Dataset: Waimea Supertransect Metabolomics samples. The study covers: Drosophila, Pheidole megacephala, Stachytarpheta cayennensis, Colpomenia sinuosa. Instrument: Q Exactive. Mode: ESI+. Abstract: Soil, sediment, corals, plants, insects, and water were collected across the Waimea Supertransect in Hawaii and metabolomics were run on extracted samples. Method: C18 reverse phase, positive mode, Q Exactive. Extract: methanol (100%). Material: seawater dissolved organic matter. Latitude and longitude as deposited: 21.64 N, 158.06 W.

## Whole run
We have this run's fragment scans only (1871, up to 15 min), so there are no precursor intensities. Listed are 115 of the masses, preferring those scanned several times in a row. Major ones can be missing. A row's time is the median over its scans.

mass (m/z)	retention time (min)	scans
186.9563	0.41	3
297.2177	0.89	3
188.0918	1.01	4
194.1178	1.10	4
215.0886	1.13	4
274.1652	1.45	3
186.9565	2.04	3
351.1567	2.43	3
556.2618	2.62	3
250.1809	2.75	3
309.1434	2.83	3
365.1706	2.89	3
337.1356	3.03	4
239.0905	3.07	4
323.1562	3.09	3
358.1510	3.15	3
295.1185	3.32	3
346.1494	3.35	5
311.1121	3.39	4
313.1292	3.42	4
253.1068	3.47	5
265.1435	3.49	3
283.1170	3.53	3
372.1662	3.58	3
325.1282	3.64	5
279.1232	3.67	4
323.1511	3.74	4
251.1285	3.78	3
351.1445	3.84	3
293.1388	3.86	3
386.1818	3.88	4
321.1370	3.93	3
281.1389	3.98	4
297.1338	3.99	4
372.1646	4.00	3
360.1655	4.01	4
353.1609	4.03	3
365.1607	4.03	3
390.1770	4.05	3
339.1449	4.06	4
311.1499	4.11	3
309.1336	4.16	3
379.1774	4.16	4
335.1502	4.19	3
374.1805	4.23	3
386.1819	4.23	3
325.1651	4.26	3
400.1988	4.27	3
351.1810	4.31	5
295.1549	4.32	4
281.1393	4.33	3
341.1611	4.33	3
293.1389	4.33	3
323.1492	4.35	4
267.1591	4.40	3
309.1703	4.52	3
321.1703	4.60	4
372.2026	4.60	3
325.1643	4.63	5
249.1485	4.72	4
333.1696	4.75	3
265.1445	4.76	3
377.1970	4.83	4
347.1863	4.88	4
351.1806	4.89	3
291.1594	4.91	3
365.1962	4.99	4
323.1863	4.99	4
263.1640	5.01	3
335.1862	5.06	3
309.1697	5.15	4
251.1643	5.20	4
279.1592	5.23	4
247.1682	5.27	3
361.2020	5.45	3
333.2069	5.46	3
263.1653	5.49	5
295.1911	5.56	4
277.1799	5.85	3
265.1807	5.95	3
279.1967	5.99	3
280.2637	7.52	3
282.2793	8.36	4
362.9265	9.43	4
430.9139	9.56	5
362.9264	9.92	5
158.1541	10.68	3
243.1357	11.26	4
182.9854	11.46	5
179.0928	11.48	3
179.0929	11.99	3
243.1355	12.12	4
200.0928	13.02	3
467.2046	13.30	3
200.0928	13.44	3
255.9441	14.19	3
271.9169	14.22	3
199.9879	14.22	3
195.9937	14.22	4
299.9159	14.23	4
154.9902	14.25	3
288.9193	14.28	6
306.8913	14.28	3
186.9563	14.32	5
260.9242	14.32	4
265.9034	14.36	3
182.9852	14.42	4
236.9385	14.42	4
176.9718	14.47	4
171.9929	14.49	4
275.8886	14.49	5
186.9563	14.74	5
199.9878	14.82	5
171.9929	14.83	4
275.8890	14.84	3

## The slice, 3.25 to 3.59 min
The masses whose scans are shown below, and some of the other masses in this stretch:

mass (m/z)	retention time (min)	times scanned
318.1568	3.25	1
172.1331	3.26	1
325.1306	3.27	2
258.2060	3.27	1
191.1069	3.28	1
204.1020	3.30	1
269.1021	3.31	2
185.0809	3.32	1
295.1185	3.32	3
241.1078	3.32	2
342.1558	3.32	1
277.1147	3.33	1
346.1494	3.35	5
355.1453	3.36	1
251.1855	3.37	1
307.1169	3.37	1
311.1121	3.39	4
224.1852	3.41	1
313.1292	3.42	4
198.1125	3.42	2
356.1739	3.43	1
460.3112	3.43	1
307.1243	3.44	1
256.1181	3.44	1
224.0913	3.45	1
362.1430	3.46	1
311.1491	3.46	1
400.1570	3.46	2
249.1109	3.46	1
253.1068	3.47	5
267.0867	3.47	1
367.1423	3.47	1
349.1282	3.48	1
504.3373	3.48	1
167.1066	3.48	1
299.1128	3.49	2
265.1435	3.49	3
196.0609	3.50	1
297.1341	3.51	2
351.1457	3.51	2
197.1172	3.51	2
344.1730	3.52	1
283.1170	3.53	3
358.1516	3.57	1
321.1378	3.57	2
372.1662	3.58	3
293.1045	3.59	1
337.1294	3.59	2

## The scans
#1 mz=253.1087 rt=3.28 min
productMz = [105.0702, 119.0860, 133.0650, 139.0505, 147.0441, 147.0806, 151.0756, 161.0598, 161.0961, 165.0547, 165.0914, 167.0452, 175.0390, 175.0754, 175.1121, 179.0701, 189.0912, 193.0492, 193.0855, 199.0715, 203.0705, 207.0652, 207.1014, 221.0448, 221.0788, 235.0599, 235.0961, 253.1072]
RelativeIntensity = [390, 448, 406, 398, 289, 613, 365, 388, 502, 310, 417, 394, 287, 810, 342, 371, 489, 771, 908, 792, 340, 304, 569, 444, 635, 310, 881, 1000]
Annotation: Ion formula probably C13H17O5+. A better scan would help confirm this. Estimated probability 0.80.
Annotated peaks:
  105.0702 = C8H9+
  119.0860 = C9H11+
  133.0650 = C9H9O+
  147.0441 = C9H7O2+
  147.0806 = C10H11O+
  151.0756 = C9H11O2+
  161.0598 = C10H9O2+
  161.0961 = C11H13O+
  165.0547 = C9H9O3+
  165.0914 = C10H13O2+
  175.0390 = C10H7O3+
  175.0754 = C11H11O2+
  175.1121 = C12H15O+
  179.0701 = C10H11O3+
  189.0912 = C12H13O2+
  203.0705 = C12H11O3+
  207.0652 = C11H11O4+
  207.1014 = C12H15O3+
  253.1072 = C13H17O5+ precursor

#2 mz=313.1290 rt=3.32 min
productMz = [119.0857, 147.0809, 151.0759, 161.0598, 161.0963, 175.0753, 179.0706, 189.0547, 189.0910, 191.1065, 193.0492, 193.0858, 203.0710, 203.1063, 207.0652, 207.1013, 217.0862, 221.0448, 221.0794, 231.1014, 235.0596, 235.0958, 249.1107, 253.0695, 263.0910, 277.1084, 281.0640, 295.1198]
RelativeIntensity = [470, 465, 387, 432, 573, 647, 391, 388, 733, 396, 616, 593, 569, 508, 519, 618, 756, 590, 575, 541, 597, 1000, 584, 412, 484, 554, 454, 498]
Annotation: C15H21O7+; most likely C15H20O7 as [M+H]+. No structure assigned. Estimated probability 0.94.
Annotated peaks:
  119.0857 = C9H11+
  147.0809 = C10H11O+
  151.0759 = C9H11O2+
  161.0598 = C10H9O2+
  161.0963 = C11H13O+
  175.0753 = C11H11O2+
  179.0706 = C10H11O3+
  189.0910 = C12H13O2+
  191.1065 = C12H15O2+
  193.0858 = C11H13O3+
  203.0710 = C12H11O3+
  207.0652 = C11H11O4+
  207.1013 = C12H15O3+
  217.0862 = C13H13O3+
  231.1014 = C14H15O3+
  277.1084 = C15H17O5+
  295.1198 = C15H19O6+

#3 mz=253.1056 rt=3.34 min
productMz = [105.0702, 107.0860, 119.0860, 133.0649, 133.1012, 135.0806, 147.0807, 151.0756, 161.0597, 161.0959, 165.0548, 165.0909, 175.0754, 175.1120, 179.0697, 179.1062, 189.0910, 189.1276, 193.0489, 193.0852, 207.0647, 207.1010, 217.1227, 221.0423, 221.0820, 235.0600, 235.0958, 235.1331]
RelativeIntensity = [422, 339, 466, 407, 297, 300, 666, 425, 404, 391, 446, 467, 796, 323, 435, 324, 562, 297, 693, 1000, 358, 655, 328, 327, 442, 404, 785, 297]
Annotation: Ion formula C13H17O5+; adduct and structure open. A better scan would help confirm this. Estimated probability 0.92.
Annotated peaks:
  105.0702 = C8H9+
  107.0860 = C8H11+
  119.0860 = C9H11+
  133.0649 = C9H9O+
  133.1012 = C10H13+
  135.0806 = C9H11O+
  147.0807 = C10H11O+
  151.0756 = C9H11O2+
  161.0597 = C10H9O2+
  161.0959 = C11H13O+
  165.0548 = C9H9O3+
  165.0909 = C10H13O2+
  175.0754 = C11H11O2+
  175.1120 = C12H15O+
  189.0910 = C12H13O2+
  221.0820 = C12H13O4+

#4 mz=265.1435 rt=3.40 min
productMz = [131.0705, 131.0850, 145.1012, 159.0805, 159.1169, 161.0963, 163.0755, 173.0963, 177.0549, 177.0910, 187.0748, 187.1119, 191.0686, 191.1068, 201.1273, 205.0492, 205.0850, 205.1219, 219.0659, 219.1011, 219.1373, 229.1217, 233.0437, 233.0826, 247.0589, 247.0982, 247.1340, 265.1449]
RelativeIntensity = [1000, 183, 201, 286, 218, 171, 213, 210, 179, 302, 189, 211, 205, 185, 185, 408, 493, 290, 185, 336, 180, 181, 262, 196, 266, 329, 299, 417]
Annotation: C15H21O4+; most likely C15H20O4 as [M+H]+. No structure assigned. A better scan would help confirm this. Estimated probability 0.74.
Annotated peaks:
  131.0705 = C6H11O3+
  145.1012 = C11H13+
  159.0805 = C11H11O+
  159.1169 = C12H15+
  161.0963 = C11H13O+
  163.0755 = C10H11O2+
  173.0963 = C12H13O+
  177.0549 = C10H9O3+
  177.0910 = C11H13O2+
  187.1119 = C13H15O+
  191.1068 = C12H15O2+
  201.1273 = C14H17O+
  247.1340 = C15H19O3+
  265.1449 = C15H21O4+ precursor

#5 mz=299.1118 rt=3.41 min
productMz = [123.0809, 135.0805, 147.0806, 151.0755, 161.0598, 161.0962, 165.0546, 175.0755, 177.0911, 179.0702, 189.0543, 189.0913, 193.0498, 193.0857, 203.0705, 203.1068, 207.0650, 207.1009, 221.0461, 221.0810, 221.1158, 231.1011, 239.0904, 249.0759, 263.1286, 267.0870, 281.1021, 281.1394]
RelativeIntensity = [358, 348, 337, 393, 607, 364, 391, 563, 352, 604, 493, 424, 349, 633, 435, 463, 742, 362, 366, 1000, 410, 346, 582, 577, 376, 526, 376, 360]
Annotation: C14H19O7+; most likely C14H18O7 as [M+H]+. No structure assigned. Estimated probability 0.89.
Annotated peaks:
  123.0809 = C8H11O+
  135.0805 = C9H11O+
  147.0806 = C10H11O+
  151.0755 = C9H11O2+
  161.0598 = C10H9O2+
  161.0962 = C11H13O+
  165.0546 = C9H9O3+
  175.0755 = C11H11O2+
  177.0911 = C11H13O2+
  179.0702 = C10H11O3+
  189.0913 = C12H13O2+
  193.0498 = C10H9O4+
  193.0857 = C11H13O3+
  203.0705 = C12H11O3+
  203.1068 = C13H15O2+
  207.0650 = C11H11O4+
  221.0461 = C11H9O5+
  221.0810 = C12H13O4+
  249.0759 = C13H13O5+
  267.0870 = C13H15O6+
  281.1021 = C14H17O6+

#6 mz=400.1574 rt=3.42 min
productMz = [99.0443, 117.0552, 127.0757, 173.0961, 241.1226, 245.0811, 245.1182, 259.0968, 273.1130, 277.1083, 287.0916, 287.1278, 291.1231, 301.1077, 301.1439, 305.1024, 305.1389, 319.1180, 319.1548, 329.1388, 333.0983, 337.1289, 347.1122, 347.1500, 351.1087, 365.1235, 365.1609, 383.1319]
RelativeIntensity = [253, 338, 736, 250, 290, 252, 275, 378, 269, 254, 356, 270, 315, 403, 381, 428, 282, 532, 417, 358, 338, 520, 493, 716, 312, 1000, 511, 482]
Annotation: C18H26NO9+; most likely C18H22O9 as [M+NH4]+. No structure assigned. Estimated probability 0.96.
Annotated peaks:
  99.0443 = C5H7O2+
  117.0552 = C5H9O3+
  127.0757 = C7H11O2+
  173.0961 = C12H13O+
  241.1226 = C16H17O2+
  245.1182 = C15H17O3+
  259.0968 = C15H15O4+
  273.1130 = C16H17O4+
  277.1083 = C15H17O5+
  287.0916 = C16H15O5+
  287.1278 = C17H19O4+
  291.1231 = C16H19O5+
  301.1077 = C17H17O5+
  305.1024 = C16H17O6+
  305.1389 = C17H21O5+
  319.1180 = C17H19O6+
  333.0983 = C17H17O7+
  337.1289 = C17H21O7+
  347.1122 = C18H19O7+
  351.1087 = C17H19O8+
  365.1235 = C18H21O8+

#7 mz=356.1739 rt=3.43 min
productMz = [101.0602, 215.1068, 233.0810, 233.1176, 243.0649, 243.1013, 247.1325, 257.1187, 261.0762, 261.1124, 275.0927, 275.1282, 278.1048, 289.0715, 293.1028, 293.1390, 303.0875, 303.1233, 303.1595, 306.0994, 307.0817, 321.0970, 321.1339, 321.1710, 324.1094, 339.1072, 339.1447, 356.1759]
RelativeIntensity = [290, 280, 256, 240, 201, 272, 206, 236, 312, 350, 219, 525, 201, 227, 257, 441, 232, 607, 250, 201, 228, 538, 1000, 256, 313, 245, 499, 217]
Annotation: Likely calcium adduct ion: CaC13H32O8+. Estimated probability 0.91.

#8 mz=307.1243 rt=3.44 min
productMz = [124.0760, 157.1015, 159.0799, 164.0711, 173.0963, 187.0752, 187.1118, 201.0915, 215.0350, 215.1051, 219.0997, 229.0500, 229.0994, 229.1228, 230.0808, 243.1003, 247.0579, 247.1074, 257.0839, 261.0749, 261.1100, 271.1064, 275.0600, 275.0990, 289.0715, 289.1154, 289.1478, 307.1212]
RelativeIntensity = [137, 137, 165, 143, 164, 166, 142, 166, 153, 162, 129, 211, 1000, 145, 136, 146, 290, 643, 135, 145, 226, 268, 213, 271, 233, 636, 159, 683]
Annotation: Precursor loses H2O to 289.1154, CH4O to 275.0990.

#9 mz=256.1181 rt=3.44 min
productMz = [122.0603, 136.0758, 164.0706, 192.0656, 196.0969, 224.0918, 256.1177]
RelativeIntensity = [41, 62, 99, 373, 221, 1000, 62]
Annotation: Likely calcium adduct ion: CaC9H23NO3Na+. Estimated probability 0.58.

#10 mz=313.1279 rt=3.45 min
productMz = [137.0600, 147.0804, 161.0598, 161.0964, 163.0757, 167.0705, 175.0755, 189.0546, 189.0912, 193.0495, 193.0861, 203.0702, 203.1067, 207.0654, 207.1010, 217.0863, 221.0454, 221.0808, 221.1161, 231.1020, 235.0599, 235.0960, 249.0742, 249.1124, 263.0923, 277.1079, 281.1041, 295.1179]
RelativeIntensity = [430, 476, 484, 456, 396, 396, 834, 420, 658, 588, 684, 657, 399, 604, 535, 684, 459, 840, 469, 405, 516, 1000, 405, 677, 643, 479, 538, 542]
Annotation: C15H21O7+; most likely C15H20O7 as [M+H]+. No structure assigned. Estimated probability 0.93.
Annotated peaks:
  137.0600 = C8H9O2+
  147.0804 = C10H11O+
  161.0598 = C10H9O2+
  161.0964 = C11H13O+
  163.0757 = C10H11O2+
  167.0705 = C9H11O3+
  175.0755 = C11H11O2+
  189.0912 = C12H13O2+
  193.0495 = C10H9O4+
  193.0861 = C11H13O3+
  203.0702 = C12H11O3+
  203.1067 = C13H15O2+
  207.0654 = C11H11O4+
  217.0863 = C13H13O3+
  221.0808 = C12H13O4+
  231.1020 = C14H15O3+
  235.0599 = C12H11O5+
  249.1124 = C14H17O4+
  263.0923 = C14H15O5+
  277.1079 = C15H17O5+
  281.1041 = C14H17O6+
  295.1179 = C15H19O6+

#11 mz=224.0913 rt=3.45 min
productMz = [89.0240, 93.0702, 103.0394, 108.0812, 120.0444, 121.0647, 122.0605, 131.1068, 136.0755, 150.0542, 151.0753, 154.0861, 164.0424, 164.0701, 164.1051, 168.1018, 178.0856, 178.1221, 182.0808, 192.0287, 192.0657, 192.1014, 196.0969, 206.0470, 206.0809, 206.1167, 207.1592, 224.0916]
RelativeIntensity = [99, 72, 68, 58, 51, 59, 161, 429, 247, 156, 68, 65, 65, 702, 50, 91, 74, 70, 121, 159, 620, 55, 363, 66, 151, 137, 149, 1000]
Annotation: Ion formula probably C11H14NO4+. This ion alone may not settle the call.

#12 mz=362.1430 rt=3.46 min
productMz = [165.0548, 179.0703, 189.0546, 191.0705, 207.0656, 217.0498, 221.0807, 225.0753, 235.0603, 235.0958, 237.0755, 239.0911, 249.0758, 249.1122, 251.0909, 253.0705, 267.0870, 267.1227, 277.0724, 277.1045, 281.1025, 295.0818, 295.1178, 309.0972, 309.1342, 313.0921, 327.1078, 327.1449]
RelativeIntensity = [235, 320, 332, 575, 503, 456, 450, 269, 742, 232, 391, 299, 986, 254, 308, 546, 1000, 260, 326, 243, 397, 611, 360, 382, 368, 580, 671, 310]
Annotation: C15H24NO9+; most likely C15H20O9 as [M+NH4]+. No structure assigned. Estimated probability 0.94.
Annotated peaks:
  165.0548 = C9H9O3+
  179.0703 = C10H11O3+
  189.0546 = C11H9O3+
  191.0705 = C11H11O3+
  217.0498 = C12H9O4+
  221.0807 = C12H13O4+
  235.0603 = C12H11O5+
  237.0755 = C12H13O5+
  239.0911 = C12H15O5+
  249.0758 = C13H13O5+
  249.1122 = C14H17O4+
  253.0705 = C12H13O6+
  267.0870 = C13H15O6+
  267.1227 = C14H19O5+
  277.0724 = C14H13O6+
  281.1025 = C14H17O6+
  295.0818 = C14H15O7+
  309.0972 = C15H17O7+
  313.0921 = C14H17O8+
  327.1078 = C15H19O8+

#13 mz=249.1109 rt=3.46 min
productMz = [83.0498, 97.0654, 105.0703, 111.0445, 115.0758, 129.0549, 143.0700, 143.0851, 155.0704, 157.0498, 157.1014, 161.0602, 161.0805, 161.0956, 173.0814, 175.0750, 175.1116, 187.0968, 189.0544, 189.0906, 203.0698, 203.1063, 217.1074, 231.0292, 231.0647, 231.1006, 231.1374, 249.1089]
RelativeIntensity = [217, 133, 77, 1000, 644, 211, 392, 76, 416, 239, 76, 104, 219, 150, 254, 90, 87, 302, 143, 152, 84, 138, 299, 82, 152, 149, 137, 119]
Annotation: Ion formula C14H17O4+; adduct and structure open. Estimated probability 0.99.
Annotated peaks:
  83.0498 = C5H7O+
  97.0654 = C6H9O+
  105.0703 = C8H9+
  111.0445 = C6H7O2+
  115.0758 = C6H11O2+
  129.0549 = C6H9O3+
  143.0700 = C7H11O3+
  143.0851 = C11H11+
  155.0704 = C8H11O3+
  157.0498 = C7H9O4+
  157.1014 = C12H13+
  161.0602 = C10H9O2+
  161.0805 = C7H13O4+
  173.0814 = C8H13O4+
  175.1116 = C12H15O+
  189.0544 = C11H9O3+

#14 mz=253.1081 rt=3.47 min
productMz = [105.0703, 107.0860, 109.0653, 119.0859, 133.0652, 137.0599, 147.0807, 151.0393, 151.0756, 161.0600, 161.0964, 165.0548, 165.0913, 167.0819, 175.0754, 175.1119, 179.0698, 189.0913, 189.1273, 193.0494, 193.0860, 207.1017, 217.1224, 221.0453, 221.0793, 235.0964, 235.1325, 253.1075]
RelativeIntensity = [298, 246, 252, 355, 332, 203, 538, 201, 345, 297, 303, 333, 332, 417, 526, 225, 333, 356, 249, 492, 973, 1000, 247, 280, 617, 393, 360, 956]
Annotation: Ion formula C13H17O5+; adduct and structure open. Estimated probability 1.00.
Annotated peaks:
  105.0703 = C8H9+
  107.0860 = C8H11+
  109.0653 = C7H9O+
  119.0859 = C9H11+
  133.0652 = C9H9O+
  137.0599 = C8H9O2+
  147.0807 = C10H11O+
  151.0393 = C8H7O3+
  151.0756 = C9H11O2+
  161.0600 = C10H9O2+
  161.0964 = C11H13O+
  165.0548 = C9H9O3+
  165.0913 = C10H13O2+
  175.0754 = C11H11O2+
  175.1119 = C12H15O+
  189.0913 = C12H13O2+
  193.0494 = C10H9O4+
  193.0860 = C11H13O3+
  207.1017 = C12H15O3+
  235.0964 = C13H15O4+
  253.1075 = C13H17O5+ precursor

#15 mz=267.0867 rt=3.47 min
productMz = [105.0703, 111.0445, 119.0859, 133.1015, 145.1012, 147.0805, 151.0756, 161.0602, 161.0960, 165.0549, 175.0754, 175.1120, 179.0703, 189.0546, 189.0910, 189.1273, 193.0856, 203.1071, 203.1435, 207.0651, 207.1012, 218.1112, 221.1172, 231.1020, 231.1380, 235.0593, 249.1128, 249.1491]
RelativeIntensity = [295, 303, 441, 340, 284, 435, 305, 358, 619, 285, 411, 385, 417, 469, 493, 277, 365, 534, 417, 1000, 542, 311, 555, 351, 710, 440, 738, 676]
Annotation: Ion formula C13H15O6+; adduct and structure open. Possibly formed in the source. Estimated probability 0.94.
Annotated peaks:
  105.0703 = C8H9+
  111.0445 = C6H7O2+
  119.0859 = C9H11+
  133.1015 = C10H13+
  145.1012 = C11H13+
  147.0805 = C10H11O+
  151.0756 = C9H11O2+
  161.0602 = C10H9O2+
  161.0960 = C11H13O+
  165.0549 = C9H9O3+
  175.0754 = C11H11O2+
  179.0703 = C10H11O3+
  189.0546 = C11H9O3+
  189.0910 = C12H13O2+
  207.0651 = C11H11O4+

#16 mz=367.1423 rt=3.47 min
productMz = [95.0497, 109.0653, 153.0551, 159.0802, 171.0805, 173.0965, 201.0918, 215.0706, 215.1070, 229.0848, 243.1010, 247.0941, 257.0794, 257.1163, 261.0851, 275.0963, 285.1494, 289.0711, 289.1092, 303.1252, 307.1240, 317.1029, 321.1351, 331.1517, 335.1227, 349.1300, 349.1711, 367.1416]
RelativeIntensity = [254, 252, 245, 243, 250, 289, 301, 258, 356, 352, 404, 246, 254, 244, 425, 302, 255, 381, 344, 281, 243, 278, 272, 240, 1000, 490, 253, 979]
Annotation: Small ions: 109.0653 C7H9O+, 95.0497 C6H7O+.

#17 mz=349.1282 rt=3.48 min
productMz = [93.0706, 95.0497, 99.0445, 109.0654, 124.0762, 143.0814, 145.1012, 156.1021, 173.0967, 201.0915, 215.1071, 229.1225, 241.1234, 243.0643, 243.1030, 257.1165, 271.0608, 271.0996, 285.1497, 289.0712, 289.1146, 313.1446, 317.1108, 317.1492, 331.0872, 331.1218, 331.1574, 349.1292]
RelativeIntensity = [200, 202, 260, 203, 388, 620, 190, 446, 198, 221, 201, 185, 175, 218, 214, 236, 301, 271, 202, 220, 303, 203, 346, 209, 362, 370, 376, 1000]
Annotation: Ion formula probably C18H21O7+. Estimated probability 0.58.
Annotated peaks:
  93.0706 = C7H9+
  95.0497 = C6H7O+
  99.0445 = C5H7O2+
  109.0654 = C7H9O+
  145.1012 = C11H13+
  173.0967 = C12H13O+
  201.0915 = C13H13O2+
  215.1071 = C14H15O2+
  229.1225 = C15H17O2+
  241.1234 = C16H17O2+
  243.1030 = C15H15O3+
  271.0608 = C15H11O5+
  289.0712 = C15H13O6+
  349.1292 = C18H21O7+ precursor

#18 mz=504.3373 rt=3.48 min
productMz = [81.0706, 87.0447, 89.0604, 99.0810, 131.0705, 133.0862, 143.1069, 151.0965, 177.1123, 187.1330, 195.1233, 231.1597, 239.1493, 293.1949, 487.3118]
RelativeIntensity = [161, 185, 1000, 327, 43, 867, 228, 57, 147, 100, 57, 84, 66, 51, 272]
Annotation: C22H50NO11+; most likely C22H46O11 as [M+NH4]+. No structure assigned. Estimated probability 1.00. Likely class: Organooxygen compounds.
Annotated peaks:
  81.0706 = C6H9+
  87.0447 = C4H7O2+
  89.0604 = C4H9O2+
  99.0810 = C6H11O+
  131.0705 = C6H11O3+
  133.0862 = C6H13O3+
  143.1069 = C8H15O2+
  151.0965 = C6H15O4+
  177.1123 = C8H17O4+
  187.1330 = C10H19O3+
  195.1233 = C8H19O5+
  231.1597 = C12H23O4+
  239.1493 = C10H23O6+
  487.3118 = C22H47O11+

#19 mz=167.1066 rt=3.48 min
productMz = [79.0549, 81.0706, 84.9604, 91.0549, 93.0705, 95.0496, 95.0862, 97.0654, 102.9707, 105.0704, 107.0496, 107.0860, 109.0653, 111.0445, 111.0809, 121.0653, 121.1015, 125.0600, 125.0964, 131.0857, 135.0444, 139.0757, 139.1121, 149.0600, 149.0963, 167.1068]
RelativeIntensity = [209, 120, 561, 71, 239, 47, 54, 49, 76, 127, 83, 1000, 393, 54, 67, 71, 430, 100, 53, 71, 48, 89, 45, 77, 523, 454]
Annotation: Ion formula C10H15O2+; adduct and structure open. Estimated probability 1.00.
Annotated peaks:
  79.0549 = C6H7+
  81.0706 = C6H9+
  91.0549 = C7H7+
  93.0705 = C7H9+
  95.0496 = C6H7O+
  95.0862 = C7H11+
  97.0654 = C6H9O+
  105.0704 = C8H9+
  107.0496 = C7H7O+
  107.0860 = C8H11+
  109.0653 = C7H9O+
  111.0445 = C6H7O2+
  111.0809 = C7H11O+
  121.0653 = C8H9O+
  121.1015 = C9H13+
  125.0600 = C7H9O2+
  125.0964 = C8H13O+
  131.0857 = C10H11+
  139.0757 = C8H11O2+
  139.1121 = C9H15O+
  149.0963 = C10H13O+
  167.1068 = C10H15O2+ precursor

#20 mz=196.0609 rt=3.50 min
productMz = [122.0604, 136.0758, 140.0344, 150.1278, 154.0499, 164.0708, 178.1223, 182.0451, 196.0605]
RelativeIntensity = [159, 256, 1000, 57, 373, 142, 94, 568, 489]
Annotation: C9H10NO4+; most likely C9H9NO4 as [M+H]+. No structure assigned. Estimated probability 0.95. Likely class: Pyridines and derivatives.
Structure candidates for C9H9NO4 [M+H]+, most likely first:
  COC(=O)c1cccc(C(=O)OC)n1: 0.20
  other: 0.80
Annotated peaks:
  122.0604 = C7H8NO+
  140.0344 = C6H6NO3+
  154.0499 = C7H8NO3+
  182.0451 = C8H8NO4+
  196.0605 = C9H10NO4+ precursor

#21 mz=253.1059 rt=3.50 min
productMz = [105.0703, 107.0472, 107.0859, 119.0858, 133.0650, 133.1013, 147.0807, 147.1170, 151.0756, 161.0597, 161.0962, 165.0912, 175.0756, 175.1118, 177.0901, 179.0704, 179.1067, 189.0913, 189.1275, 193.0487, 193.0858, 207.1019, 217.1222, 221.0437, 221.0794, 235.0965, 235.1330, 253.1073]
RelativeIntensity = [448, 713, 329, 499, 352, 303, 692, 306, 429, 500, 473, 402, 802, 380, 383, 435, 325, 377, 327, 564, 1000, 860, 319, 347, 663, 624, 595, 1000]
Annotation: Ion formula C13H17O5+; adduct and structure open. Estimated probability 1.00.
Annotated peaks:
  105.0703 = C8H9+
  107.0859 = C8H11+
  119.0858 = C9H11+
  133.0650 = C9H9O+
  133.1013 = C10H13+
  147.0807 = C10H11O+
  147.1170 = C11H15+
  151.0756 = C9H11O2+
  161.0597 = C10H9O2+
  161.0962 = C11H13O+
  165.0912 = C10H13O2+
  175.0756 = C11H11O2+
  175.1118 = C12H15O+
  179.0704 = C10H11O3+
  179.1067 = C11H15O2+
  189.0913 = C12H13O2+
  193.0858 = C11H13O3+
  207.1019 = C12H15O3+
  235.0965 = C13H15O4+
  253.1073 = C13H17O5+ precursor

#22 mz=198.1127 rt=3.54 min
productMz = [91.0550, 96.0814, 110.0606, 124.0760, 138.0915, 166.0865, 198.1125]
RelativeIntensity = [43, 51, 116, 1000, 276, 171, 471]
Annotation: Ion formula C10H16NO3+; adduct and structure open. Estimated probability 1.00.
Annotated peaks:
  91.0550 = C7H7+
  96.0814 = C6H10N+
  110.0606 = C6H8NO+
  124.0760 = C7H10NO+
  138.0915 = C8H12NO+
  166.0865 = C9H12NO2+
  198.1125 = C10H16NO3+ precursor

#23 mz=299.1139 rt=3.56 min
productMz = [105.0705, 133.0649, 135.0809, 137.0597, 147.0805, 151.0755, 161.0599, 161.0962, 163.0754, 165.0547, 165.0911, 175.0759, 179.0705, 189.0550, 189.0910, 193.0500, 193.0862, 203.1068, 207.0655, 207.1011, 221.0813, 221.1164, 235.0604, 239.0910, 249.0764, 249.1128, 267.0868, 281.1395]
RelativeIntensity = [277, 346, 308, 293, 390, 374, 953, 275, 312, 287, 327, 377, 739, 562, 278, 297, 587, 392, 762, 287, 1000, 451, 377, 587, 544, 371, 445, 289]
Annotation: C14H19O7+; most likely C14H18O7 as [M+H]+. No structure assigned. Estimated probability 0.90.
Annotated peaks:
  105.0705 = C8H9+
  133.0649 = C9H9O+
  135.0809 = C9H11O+
  137.0597 = C8H9O2+
  147.0805 = C10H11O+
  151.0755 = C9H11O2+
  161.0599 = C10H9O2+
  161.0962 = C11H13O+
  163.0754 = C10H11O2+
  165.0547 = C9H9O3+
  165.0911 = C10H13O2+
  175.0759 = C11H11O2+
  179.0705 = C10H11O3+
  189.0550 = C11H9O3+
  189.0910 = C12H13O2+
  193.0500 = C10H9O4+
  193.0862 = C11H13O3+
  203.1068 = C13H15O2+
  207.0655 = C11H11O4+
  221.0813 = C12H13O4+
  235.0604 = C12H11O5+
  249.0764 = C13H13O5+
  267.0868 = C13H15O6+

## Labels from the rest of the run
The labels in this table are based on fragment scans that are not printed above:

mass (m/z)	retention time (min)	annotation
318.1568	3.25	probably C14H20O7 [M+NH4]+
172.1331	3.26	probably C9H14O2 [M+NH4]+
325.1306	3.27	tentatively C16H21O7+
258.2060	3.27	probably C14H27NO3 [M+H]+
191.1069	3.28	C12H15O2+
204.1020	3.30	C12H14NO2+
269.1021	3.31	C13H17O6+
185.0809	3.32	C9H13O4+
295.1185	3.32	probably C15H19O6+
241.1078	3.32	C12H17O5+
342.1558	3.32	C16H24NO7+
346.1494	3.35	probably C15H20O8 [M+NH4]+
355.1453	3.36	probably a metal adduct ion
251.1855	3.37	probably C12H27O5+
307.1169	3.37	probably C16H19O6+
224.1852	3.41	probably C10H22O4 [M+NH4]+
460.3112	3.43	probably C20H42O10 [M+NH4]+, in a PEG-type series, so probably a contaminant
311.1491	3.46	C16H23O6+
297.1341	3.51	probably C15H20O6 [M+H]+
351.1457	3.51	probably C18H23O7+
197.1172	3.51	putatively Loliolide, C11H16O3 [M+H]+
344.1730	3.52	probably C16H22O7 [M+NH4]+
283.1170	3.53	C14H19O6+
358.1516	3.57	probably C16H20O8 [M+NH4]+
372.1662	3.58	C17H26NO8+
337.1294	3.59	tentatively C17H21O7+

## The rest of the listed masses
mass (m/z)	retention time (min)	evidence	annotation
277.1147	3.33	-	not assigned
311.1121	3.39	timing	probably [M+H-H2O]+ of the molecule that gives 346.1494 (C15H20O8)
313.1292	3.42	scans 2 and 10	probably C15H20O7 [M+H]+
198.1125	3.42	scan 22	C10H16NO3+
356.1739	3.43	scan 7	probably a calcium adduct ion
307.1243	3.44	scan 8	not assigned
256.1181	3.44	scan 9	probably a calcium adduct ion
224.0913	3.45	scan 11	tentatively C11H14NO4+
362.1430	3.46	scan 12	probably C15H20O9 [M+NH4]+
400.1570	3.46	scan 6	probably C18H22O9 [M+NH4]+
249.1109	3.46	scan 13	C14H17O4+
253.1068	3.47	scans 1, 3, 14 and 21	tentatively C13H17O5+
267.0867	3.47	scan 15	probably C13H15O6+
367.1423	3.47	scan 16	not assigned
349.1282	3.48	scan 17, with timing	tentatively C18H21O7+, though it may just be [M+Na]+ of the molecule that gives 344.1730 (C16H22O7)
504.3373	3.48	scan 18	probably C22H46O11 [M+NH4]+, in a PEG-type series, so probably a contaminant
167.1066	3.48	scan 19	C10H15O2+
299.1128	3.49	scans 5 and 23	probably C14H18O7 [M+H]+
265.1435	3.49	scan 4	probably C15H20O4 [M+H]+
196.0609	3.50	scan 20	probably C9H9NO4 [M+H]+
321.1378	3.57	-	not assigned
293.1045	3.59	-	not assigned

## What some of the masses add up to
- At 3.35 min, 2 masses probably come from one molecule, C15H20O8: 346.1494 [M+NH4]+ and 311.1121 [M+H-H2O]+.